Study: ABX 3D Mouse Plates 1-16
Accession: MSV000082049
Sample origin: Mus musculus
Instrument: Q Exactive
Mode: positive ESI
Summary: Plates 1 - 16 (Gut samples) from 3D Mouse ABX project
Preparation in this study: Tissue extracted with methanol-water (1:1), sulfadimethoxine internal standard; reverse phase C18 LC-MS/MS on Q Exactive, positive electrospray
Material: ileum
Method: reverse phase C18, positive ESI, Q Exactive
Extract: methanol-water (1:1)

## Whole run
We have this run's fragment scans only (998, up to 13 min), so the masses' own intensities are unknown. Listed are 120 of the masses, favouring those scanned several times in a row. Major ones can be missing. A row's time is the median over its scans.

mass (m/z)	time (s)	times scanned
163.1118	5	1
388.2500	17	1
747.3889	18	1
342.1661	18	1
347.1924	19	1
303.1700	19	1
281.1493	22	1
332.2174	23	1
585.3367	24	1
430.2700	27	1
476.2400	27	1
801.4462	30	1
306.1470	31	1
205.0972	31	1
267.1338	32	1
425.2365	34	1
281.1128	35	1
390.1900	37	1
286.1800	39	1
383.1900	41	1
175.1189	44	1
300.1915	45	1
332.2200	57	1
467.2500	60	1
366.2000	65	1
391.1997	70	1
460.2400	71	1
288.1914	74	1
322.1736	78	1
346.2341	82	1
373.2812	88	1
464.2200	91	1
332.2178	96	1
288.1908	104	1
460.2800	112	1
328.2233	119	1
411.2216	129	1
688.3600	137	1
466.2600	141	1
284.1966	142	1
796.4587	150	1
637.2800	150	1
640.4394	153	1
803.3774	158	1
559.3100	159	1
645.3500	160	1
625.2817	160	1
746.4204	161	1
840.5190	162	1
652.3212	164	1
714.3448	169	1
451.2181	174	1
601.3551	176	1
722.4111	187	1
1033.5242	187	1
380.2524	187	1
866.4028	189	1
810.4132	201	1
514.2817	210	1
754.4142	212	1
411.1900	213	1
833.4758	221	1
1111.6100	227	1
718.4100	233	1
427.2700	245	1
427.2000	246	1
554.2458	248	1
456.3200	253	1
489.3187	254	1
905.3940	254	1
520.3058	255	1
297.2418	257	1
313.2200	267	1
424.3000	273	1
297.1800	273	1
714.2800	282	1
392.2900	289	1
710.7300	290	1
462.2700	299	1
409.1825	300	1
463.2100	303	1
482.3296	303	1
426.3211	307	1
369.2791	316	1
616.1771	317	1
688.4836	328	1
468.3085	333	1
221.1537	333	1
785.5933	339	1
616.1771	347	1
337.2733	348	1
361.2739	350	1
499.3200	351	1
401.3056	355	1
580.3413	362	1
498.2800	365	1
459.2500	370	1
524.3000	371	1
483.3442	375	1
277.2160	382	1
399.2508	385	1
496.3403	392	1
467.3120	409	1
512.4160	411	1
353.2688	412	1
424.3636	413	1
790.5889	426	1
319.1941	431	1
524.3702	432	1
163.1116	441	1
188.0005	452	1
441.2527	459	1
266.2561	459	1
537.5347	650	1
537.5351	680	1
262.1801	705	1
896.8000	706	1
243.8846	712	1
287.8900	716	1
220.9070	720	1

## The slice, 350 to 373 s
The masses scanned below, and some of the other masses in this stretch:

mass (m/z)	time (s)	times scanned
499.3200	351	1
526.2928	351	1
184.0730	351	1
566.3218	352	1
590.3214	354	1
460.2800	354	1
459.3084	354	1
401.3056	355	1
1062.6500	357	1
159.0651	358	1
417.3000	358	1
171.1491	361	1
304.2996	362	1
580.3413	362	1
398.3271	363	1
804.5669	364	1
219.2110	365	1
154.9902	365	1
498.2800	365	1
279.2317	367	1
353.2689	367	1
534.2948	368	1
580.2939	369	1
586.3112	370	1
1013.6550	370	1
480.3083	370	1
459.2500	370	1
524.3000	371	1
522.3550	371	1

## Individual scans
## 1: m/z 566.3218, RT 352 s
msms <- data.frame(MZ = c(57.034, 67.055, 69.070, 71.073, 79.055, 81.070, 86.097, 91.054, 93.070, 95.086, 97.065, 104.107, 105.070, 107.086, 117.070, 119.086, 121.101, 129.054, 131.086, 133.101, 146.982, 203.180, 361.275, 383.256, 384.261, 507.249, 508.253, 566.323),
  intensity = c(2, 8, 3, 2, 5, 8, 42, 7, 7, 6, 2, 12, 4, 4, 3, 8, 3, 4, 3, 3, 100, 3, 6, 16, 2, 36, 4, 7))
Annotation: C28H50NNaO7P+; most likely C28H50NO7P as [M+Na]+. No structure assigned.
Peak assignments:
- 67.055 = C5H7+
- 79.055 = C6H7+
- 81.070 = C6H9+
- 86.097 = C5H12N+
- 91.054 = C7H7+
- 93.070 = C7H9+
- 95.086 = C7H11+
- 104.107 = C5H14NO+
- 105.070 = C8H9+
- 119.086 = C9H11+
- 146.982 = C2H5NaO4P+
- 361.275 = C23H37O3+
- 507.249 = C25H41NaO7P+ loss of C3H9N
- 566.323 = precursor

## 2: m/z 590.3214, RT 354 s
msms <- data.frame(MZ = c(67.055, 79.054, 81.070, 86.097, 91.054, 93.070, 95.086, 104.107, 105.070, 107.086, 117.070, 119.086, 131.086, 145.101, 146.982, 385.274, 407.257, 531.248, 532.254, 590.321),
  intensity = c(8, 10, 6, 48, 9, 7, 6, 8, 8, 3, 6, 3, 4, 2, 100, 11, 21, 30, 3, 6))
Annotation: A weak lead: LPC 22:6, C30H50NO7P, [M+Na]+.
Peak assignments:
- 67.055 = C5H7+
- 79.054 = C6H7+
- 81.070 = C6H9+
- 86.097 = C5H12N+
- 91.054 = C7H7+
- 93.070 = C7H9+
- 95.086 = C7H11+
- 104.107 = C5H14NO+
- 105.070 = C8H9+
- 117.070 = C9H9+
- 146.982 = C2H5NaO4P+
- 385.274 = C25H37O3+
- 531.248 = C27H41NaO7P+ loss of C3H9N
- 590.321 = precursor

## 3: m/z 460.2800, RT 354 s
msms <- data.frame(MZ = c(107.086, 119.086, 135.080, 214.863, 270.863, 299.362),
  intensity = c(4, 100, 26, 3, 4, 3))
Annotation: By mass alone: 135.080 C9H11O+, 119.086 C9H11+. Candidate ion formulas, none certain: C25H38N3O5+, score 0.34; C21H44NNaO6P+, score 0.09. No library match.

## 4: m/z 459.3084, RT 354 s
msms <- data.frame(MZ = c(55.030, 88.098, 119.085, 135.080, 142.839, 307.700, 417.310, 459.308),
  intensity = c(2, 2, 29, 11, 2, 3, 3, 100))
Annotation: By mass alone: 135.080 C9H11O+, 119.085 C9H11+. Formula: undetermined. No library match.

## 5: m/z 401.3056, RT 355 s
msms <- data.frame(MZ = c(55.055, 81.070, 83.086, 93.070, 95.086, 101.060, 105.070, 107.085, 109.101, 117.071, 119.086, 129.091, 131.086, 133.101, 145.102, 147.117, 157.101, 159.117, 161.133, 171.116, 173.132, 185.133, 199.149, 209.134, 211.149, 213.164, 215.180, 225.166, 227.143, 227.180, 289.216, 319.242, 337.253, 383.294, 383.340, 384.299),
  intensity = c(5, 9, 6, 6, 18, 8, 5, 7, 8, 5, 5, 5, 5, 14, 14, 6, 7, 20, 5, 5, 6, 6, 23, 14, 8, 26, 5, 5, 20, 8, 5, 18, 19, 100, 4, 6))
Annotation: Tentatively CCOC(=O)CCC(C)C1CCC2C3C(O)CC4CC(O)CCC4(C)C3CC(O)C12C (C26H44O5, [M+H-2H2O]+).
Candidates for C26H44O5 [M+H-2H2O]+, with the chance of each:
- 67% CCOC(=O)CCC(C)C1CCC2C3C(O)CC4CC(O)CCC4(C)C3CC(O)C12C
- 3% Dihomocholic acid, CC(CCCCC(=O)O)C1CCC2C3C(O)CC4CC(O)CCC4(C)C3CC(O)C12C
- 30% not listed
Peak assignments:
- 55.055 = C4H7+
- 81.070 = C6H9+
- 83.086 = C6H11+
- 93.070 = C7H9+
- 95.086 = C7H11+
- 101.060 = C5H9O2+
- 105.070 = C8H9+
- 107.085 = C8H11+
- 109.101 = C8H13+
- 117.071 = C9H9+
- 119.086 = C9H11+
- 131.086 = C10H11+
- 133.101 = C10H13+
- 145.102 = C11H13+
- 147.117 = C11H15+
- 157.101 = C12H13+
- 159.117 = C12H15+
- 161.133 = C12H17+
- 173.132 = C13H17+
- 185.133 = C14H17+
- 199.149 = C15H19+
- 211.149 = C16H19+
- 213.164 = C16H21+
- 215.180 = C16H23+
- 227.143 = C16H19O+
- 227.180 = C17H23+
- 289.216 = C19H29O2+
- 319.242 = C24H31+
- 337.253 = C24H33O+
- 383.294 = C26H39O2+ loss of H2O

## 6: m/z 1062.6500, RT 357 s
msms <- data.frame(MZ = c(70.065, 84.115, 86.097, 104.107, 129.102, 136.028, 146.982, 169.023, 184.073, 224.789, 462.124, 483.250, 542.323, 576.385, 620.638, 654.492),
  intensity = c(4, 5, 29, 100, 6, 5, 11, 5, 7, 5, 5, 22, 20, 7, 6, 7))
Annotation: By mass alone: 104.107 C5H14NO+, 86.097 C5H12N+. Formula: undetermined. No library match.

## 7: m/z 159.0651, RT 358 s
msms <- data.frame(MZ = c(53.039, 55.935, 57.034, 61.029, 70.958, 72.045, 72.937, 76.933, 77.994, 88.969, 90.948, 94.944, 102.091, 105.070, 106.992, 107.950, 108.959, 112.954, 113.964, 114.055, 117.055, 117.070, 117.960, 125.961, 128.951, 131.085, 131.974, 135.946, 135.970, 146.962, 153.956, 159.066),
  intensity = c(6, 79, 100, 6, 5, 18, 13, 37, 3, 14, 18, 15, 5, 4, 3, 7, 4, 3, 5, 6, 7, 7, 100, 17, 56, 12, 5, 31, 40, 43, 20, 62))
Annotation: C7H11O4+; most likely C7H10O4 as [M+H]+. No structure assigned.

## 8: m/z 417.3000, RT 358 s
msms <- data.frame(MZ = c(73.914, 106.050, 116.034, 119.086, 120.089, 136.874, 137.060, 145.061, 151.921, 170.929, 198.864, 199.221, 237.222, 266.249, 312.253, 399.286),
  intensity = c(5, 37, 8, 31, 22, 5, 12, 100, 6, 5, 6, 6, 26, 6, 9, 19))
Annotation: By mass alone: 145.061 C5H9N2O3+, 119.086 C9H11+, 116.034 C4H6NO3+, 106.050 C3H8NO3+. Formula: undetermined. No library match.

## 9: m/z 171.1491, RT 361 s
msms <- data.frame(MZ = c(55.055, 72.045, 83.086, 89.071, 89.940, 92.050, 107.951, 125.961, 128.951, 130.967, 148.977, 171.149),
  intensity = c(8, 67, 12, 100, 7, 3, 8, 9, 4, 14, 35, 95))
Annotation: Tentatively 3-Cyclohexyl-1,1-dimethylurea, CN(C)C(=O)NC1CCCCC1 or a related isomer (C9H18N2O, [M+H]+).
Candidates for C9H18N2O [M+H]+, with the chance of each:
- 35% 3-Cyclohexyl-1,1-dimethylurea, CN(C)C(=O)NC1CCCCC1
- 65% not listed
Peak assignments:
- 55.055 = C4H7+
- 72.045 = C3H6NO+ loss of C6H13N
- 83.086 = C6H11+ loss of C3H8N2O
- 89.071 = C3H9N2O+ loss of C6H10
- 171.149 = precursor

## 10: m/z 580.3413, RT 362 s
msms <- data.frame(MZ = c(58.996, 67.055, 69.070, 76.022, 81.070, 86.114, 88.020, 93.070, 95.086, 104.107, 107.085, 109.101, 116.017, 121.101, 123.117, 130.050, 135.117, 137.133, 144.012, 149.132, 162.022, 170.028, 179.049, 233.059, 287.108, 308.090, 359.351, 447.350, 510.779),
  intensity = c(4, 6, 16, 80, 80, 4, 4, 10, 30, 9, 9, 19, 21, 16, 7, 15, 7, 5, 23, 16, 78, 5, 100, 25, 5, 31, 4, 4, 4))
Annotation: C30H50N3O6S+; most likely C30H49N3O6S as [M+H]+. No structure assigned.
Candidates for C30H49N3O6S [M+H]+, with the chance of each:
- 47% CC(C)=CCCC(C)=CCCC(C)=CCCC(C)=CCSCC(NC(=O)CCC(N)C(=O)O)C(=O)NCC(=O)O
- 14% CC(C)=CCCC(C)=CCCC(C)=CCCC(C)=CCNC(CCC(=O)NC(CS)C(=O)NCC(=O)O)C(=O)O
- 39% not listed
Peak assignments:
- 67.055 = C5H7+
- 69.070 = C5H9+
- 76.022 = C2H6NS+
- 81.070 = C6H9+
- 93.070 = C7H9+
- 95.086 = C7H11+
- 104.107 = C5H14NO+
- 107.085 = C8H11+
- 109.101 = C8H13+
- 116.017 = C4H6NOS+
- 121.101 = C9H13+
- 123.117 = C9H15+
- 130.050 = C5H8NO3+
- 135.117 = C10H15+
- 137.133 = C10H17+
- 144.012 = C5H6NO2S+
- 149.132 = C11H17+
- 162.022 = C5H8NO3S+
- 170.028 = C7H8NO2S+
- 287.108 = C20H15O2+

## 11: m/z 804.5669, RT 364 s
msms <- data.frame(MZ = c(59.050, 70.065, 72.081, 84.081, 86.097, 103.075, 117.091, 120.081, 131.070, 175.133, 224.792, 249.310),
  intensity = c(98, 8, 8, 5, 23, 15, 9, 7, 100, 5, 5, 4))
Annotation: Ion formula probably C39H82NO15+.
Peak assignments:
- 59.050 = C3H7O+
- 103.075 = C5H11O2+
- 117.091 = C6H13O2+
- 131.070 = C6H11O3+
- 175.133 = C9H19O3+

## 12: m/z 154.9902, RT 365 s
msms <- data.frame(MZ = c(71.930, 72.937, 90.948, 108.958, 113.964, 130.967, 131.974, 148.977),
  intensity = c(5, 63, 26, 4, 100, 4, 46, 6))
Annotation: Likely inorganic or metal-containing ion.

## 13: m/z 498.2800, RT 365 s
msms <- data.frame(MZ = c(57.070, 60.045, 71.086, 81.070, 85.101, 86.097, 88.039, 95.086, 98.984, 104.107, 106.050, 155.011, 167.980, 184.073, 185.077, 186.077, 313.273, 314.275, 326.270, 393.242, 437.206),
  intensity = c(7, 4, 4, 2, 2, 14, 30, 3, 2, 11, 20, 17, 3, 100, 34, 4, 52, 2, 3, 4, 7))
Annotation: By mass alone: 106.050 C3H8NO3+, 104.107 C5H14NO+, 88.039 C3H6NO2+, 86.097 C5H12N+, 57.070 C4H9+. Formula: undetermined. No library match.

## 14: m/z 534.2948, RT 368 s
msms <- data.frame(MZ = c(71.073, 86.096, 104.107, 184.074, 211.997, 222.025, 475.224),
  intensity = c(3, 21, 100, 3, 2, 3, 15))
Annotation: Likely the lipid LPC 16:0 (C24H50NO7P, [M+K]+).
Peak assignments:
- 86.096 = C5H12N+
- 104.107 = C5H14NO+
- 475.224 = C21H41KO7P+ loss of C3H9N

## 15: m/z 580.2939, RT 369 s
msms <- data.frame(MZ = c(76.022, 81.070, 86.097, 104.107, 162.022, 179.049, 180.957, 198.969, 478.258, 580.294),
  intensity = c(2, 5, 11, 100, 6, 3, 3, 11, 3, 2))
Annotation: By mass alone: 104.107 C5H14NO+, 86.097 C5H12N+, 81.070 C6H9+. Formula: undetermined. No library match.

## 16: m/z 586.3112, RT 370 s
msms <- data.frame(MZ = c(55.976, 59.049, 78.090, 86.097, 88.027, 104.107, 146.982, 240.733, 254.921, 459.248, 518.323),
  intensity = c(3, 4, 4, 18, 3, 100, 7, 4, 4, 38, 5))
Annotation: By mass alone: 104.107 C5H14NO+, 86.097 C5H12N+. Formula: undetermined. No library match.

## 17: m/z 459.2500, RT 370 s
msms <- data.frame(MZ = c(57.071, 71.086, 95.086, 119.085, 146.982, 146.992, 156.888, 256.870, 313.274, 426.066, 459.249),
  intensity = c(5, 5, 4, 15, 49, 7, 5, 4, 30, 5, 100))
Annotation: By mass alone: 119.085 C9H11+, 95.086 C7H11+, 71.086 C5H11+, 57.071 C4H9+. Formula: undetermined. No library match.

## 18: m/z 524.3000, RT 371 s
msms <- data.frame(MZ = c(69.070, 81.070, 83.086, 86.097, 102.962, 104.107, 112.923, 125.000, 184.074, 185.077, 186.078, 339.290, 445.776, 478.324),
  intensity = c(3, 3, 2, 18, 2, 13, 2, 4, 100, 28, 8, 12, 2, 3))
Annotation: A weak lead: PC 16:1;O, C24H46NO9P, [M+H]+.
Peak assignments:
- 86.097 = C5H12N+
- 104.107 = C5H14NO+
- 125.000 = C2H6O4P+
- 184.074 = C5H15NO4P+
- 339.290 = C21H39O3+

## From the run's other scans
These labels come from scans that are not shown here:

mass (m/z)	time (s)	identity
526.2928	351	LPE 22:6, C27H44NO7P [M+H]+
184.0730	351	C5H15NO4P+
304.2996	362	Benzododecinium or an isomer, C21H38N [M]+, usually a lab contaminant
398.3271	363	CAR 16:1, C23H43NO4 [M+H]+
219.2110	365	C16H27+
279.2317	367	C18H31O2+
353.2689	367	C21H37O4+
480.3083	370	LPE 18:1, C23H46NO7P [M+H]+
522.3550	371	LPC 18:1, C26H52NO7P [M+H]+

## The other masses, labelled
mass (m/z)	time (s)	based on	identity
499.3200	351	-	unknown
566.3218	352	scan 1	probably C28H50NO7P [M+Na]+
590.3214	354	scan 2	tentatively LPC 22:6, C30H50NO7P [M+Na]+
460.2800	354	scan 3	unknown
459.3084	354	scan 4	unknown
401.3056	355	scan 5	tentatively CCOC(=O)CCC(C)C1CCC2C3C(O)CC4CC(O)CCC4(C)C3CC(O)C12C, C26H44O5 [M+H-2H2O]+
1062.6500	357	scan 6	unknown
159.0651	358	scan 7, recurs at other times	probably C7H10O4 [M+H]+ (perhaps background, or a peak's tail)
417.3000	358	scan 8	unknown
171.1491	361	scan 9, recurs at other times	tentatively 3-Cyclohexyl-1,1-dimethylurea or an isomer, C9H18N2O [M+H]+ (perhaps background, or a peak's tail)
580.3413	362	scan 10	probably C30H49N3O6S [M+H]+
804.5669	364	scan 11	tentatively C39H82NO15+
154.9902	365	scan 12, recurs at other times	probably an inorganic or metal-containing ion (perhaps background, or a peak's tail)
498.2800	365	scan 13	unknown
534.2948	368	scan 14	likely LPC 16:0, C24H50NO7P [M+K]+
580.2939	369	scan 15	unknown
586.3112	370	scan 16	unknown
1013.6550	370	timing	probably [2M+Na]+ of the molecule that gives 534.2948 (likely LPC 16:0)
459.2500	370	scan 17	unknown
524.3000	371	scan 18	tentatively PC 16:1;O, C24H46NO9P [M+H]+

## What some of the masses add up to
- At 368 s, 2 masses probably come from one molecule, likely LPC 16:0 (C24H50NO7P): 534.2948 [M+K]+ and 1013.6550 [2M+Na]+.